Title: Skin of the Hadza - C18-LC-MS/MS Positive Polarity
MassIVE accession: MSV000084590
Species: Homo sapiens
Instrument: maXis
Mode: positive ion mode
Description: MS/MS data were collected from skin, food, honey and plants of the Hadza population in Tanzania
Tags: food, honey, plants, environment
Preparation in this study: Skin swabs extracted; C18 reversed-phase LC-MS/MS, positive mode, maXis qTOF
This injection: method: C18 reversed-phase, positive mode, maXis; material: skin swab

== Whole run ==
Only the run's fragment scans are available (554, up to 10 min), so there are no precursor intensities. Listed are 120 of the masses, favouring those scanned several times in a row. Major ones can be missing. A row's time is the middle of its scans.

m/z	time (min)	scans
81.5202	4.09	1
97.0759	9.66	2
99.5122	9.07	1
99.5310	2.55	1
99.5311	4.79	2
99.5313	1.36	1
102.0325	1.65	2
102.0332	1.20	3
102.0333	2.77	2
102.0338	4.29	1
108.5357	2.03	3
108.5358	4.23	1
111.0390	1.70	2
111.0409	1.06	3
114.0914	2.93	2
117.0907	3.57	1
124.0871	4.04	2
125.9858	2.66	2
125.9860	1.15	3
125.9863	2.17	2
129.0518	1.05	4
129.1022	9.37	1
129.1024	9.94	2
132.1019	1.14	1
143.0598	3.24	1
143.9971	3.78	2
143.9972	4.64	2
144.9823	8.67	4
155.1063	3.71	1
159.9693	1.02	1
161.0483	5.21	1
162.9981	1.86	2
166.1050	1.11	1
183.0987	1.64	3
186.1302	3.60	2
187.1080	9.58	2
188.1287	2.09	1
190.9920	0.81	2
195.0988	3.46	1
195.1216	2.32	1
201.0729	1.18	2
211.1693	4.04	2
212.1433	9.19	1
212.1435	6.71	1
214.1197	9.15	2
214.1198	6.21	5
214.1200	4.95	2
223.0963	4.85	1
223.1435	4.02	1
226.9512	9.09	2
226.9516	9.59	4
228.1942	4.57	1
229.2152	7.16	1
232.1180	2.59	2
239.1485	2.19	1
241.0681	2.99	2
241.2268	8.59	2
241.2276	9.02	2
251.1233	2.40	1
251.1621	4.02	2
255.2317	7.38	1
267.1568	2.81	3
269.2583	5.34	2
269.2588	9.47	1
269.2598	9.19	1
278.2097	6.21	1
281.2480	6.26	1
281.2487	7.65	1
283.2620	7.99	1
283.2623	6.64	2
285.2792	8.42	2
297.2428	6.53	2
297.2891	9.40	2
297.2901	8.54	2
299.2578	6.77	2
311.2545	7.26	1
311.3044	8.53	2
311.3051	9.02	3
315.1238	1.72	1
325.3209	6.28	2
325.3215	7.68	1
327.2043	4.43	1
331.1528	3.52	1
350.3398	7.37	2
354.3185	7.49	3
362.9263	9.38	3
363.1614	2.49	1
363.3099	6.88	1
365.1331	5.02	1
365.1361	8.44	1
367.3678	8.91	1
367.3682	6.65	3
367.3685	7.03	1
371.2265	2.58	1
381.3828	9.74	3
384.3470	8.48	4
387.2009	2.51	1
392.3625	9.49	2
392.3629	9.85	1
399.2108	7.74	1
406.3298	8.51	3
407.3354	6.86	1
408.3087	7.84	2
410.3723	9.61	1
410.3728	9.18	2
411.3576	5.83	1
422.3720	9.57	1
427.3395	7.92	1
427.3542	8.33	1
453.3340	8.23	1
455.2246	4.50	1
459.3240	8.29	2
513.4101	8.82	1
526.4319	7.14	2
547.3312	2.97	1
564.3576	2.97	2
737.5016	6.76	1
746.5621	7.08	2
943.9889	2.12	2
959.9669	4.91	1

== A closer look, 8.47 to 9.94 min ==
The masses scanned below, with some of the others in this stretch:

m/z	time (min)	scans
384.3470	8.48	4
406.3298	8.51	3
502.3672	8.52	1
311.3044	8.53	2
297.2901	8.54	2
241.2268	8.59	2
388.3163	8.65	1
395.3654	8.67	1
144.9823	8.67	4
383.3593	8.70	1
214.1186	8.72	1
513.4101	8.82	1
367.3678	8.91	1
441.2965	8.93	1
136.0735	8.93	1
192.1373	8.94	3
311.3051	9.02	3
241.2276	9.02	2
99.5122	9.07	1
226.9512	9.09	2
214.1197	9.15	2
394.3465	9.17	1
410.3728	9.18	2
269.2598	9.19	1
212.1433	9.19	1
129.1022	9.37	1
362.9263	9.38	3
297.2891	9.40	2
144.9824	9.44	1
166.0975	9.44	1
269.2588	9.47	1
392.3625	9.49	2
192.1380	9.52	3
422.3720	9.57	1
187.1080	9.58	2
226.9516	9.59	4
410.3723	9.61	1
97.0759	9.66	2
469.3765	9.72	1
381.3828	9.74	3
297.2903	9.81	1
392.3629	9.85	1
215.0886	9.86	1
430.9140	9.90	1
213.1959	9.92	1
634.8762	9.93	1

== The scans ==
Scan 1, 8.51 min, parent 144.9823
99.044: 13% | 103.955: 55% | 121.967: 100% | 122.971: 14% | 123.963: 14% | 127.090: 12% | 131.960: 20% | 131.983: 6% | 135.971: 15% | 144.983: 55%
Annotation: Probably not a sample metabolite as such: iron adduct ion, FeC3H7NO2+. This scan alone may not settle the call.

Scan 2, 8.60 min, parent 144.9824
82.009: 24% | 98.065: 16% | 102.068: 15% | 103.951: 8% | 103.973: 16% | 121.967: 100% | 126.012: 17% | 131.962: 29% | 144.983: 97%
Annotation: Probably not a sample metabolite as such: iron adduct ion, FeC3H7NO2+. This scan alone may not settle the call.

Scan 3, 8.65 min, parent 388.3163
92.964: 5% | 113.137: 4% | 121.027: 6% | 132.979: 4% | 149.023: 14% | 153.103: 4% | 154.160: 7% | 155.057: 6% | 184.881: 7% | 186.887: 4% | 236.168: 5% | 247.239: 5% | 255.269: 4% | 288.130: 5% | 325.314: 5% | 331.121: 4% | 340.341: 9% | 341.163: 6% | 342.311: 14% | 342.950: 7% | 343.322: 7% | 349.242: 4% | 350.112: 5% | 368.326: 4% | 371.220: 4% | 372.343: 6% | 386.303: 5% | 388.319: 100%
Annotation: Precursor loses CH2O2 to 342.311. Fragments with one fitting formula: 154.160 C10H20N+.

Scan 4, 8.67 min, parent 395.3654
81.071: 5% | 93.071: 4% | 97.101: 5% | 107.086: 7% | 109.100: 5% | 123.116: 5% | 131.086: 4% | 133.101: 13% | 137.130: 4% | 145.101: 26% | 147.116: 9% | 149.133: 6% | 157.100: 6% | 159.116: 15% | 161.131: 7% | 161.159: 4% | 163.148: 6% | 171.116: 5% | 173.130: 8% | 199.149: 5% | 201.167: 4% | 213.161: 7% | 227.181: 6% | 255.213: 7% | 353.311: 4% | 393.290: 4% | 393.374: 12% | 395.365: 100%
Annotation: Fragments with one fitting formula: 163.148 C12H19+, 131.086 C10H11+, 97.101 C7H13+, 93.071 C7H9+, 81.071 C6H9+.

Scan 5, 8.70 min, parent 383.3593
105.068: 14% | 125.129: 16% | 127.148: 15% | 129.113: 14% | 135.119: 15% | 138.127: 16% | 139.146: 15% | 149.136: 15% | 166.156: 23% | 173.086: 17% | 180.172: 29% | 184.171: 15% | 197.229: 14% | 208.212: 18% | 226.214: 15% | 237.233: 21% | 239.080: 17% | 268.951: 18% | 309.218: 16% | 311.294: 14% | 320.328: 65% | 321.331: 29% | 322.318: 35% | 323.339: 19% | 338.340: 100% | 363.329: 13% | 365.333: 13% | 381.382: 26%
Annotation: Precursor loses CH3NO to 338.340, C2H4O2 to 323.339. Fragments with one fitting formula: 127.148 C9H19+.

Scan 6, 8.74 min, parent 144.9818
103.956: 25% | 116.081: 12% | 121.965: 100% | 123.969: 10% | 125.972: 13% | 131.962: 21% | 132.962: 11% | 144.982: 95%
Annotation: Likely inorganic or metal-containing ion.

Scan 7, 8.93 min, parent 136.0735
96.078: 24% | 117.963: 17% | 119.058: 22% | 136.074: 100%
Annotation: Tentative composition C6H11NNaO+.

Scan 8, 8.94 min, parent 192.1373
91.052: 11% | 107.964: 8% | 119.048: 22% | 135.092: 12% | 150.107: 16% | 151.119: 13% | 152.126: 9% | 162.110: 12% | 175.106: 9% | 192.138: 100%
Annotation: The ion is C12H18NO+. This scan alone may not settle the call.

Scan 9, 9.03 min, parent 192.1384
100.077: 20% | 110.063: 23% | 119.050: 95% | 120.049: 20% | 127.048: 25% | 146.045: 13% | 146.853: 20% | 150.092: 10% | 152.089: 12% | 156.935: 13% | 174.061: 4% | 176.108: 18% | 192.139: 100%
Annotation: [M+H]+ of C12H17NO; best candidate, uncertain: DEET, CCN(CC)C(=O)c1cccc(C)c1. Class: Benzene and substituted derivatives.
Possible structures for C12H17NO [M+H]+ (probability):
56% DEET, CCN(CC)C(=O)c1cccc(C)c1
4% N,N-diethyl-4-methylbenzamide, CCN(CC)C(=O)c1ccc(C)cc1
40% something else
Peak assignments:
100.077: C5H10NO+ (C7H8 lost)
119.050: C8H7O+ (C4H11N lost)
150.092: C9H12NO+ (C3H6 lost)
176.108: C11H14NO+ (CH4 lost)
192.139: precursor

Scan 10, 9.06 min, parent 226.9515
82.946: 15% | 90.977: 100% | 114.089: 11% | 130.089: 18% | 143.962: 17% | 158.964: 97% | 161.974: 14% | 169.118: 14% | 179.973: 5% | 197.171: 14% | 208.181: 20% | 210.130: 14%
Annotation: Likely salt cluster ion.

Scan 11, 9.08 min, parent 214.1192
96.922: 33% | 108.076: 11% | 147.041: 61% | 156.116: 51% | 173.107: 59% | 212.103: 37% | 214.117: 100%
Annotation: Tentative composition C12H17NNaO+. This ion alone may not settle the call.

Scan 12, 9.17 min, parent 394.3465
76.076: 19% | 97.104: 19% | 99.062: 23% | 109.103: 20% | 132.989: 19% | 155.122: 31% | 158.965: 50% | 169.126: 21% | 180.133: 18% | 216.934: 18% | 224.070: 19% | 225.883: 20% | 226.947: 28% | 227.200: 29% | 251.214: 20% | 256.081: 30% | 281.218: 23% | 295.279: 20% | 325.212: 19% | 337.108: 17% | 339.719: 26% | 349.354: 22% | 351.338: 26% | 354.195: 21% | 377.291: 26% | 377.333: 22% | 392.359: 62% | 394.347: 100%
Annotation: Precursor loses HNCO to 351.338. Fragments with one fitting formula: 76.076 C3H10NO+.

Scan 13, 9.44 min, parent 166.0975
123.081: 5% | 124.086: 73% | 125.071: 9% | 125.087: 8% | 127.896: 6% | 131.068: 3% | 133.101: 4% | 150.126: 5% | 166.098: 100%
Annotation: Ion C8H12N3O+, likely [M+H]+ of C8H11N3O; structure open. Class: Organonitrogen compounds.
Possible structures for C8H11N3O [M+H]+ (probability):
5% N-(4,6-dimethylpyrimidin-2-yl)acetamide, CC(=O)Nc1nc(C)cc(C)n1
5% N-(2,5-dimethylpyrimidin-4-yl)acetamide, CC(=O)Nc1nc(C)ncc1C (in silico)
90% something else
Peak assignments:
124.086: C6H10N3+ (C2H2O lost)
125.071: C6H9N2O+ (C2H3N lost)
166.098: precursor

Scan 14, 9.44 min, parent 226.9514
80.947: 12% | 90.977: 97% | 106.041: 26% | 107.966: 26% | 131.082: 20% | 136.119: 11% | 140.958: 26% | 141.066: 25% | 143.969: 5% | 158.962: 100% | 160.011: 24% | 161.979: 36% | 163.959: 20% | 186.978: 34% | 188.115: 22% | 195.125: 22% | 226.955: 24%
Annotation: Likely salt cluster ion. This scan alone may not settle the call.

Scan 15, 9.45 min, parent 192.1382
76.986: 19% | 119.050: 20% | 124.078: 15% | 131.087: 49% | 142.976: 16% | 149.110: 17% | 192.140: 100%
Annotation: Tentative composition C12H18NO+.
Peak assignments:
119.050: C8H7O+ (C4H11N lost)
131.087: C10H11+ (C2H7NO lost)
192.140: precursor

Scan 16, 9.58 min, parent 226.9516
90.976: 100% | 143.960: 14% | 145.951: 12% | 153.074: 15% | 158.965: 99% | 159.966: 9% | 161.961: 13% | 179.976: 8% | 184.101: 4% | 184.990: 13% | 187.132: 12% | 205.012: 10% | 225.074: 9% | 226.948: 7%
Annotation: Likely salt cluster ion.

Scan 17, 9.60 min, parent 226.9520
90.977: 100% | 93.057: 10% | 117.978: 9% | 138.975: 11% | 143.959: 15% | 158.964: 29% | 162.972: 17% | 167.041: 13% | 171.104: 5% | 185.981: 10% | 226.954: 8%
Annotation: Likely salt cluster ion.

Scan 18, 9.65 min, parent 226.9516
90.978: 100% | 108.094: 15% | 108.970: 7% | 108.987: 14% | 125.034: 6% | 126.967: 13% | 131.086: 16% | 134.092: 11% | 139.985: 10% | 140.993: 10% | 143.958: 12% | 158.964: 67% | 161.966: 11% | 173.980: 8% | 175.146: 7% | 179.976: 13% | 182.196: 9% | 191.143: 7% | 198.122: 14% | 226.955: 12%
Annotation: Likely salt cluster ion. This scan alone may not settle the call.

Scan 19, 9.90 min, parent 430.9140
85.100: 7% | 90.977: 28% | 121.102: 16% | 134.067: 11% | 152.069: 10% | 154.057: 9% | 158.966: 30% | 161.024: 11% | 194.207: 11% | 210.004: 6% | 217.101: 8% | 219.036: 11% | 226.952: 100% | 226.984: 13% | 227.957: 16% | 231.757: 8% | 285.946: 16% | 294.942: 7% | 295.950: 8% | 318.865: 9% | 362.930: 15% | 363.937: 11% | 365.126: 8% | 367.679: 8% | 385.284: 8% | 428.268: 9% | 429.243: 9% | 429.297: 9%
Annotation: Likely salt cluster ion. This scan alone may not settle the call.

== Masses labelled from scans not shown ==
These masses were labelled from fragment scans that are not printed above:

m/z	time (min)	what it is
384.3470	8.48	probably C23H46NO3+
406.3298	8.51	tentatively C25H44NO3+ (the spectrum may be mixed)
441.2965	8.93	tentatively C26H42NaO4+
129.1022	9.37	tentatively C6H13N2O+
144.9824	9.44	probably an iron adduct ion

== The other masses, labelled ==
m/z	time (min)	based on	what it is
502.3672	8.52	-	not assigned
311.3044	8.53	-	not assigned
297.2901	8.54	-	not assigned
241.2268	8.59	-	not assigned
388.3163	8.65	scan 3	not assigned
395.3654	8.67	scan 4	not assigned
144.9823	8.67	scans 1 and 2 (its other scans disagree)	probably an iron adduct ion
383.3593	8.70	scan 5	not assigned
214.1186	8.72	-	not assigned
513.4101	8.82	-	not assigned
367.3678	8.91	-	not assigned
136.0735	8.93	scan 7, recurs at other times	tentatively C6H11NNaO+ (perhaps background, or a peak's tail)
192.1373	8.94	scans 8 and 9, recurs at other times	tentatively DEET, C12H17NO [M+H]+ (perhaps background, or a peak's tail)
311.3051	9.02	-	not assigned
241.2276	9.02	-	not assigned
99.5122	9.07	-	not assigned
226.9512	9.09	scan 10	probably a salt cluster ion
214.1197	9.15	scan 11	tentatively C12H17NNaO+
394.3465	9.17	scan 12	not assigned
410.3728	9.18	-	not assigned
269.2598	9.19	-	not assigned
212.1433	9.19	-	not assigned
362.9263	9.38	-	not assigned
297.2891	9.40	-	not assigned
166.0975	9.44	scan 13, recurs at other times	probably C8H11N3O [M+H]+ (perhaps background, or a peak's tail)
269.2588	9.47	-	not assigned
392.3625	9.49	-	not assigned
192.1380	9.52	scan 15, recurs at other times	tentatively C12H18NO+ (perhaps background, or a peak's tail)
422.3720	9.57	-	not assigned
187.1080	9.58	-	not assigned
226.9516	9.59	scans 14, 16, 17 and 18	probably a salt cluster ion
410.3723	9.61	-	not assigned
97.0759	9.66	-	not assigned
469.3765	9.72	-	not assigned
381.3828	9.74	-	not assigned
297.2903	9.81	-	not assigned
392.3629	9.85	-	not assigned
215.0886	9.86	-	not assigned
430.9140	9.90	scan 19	probably a salt cluster ion
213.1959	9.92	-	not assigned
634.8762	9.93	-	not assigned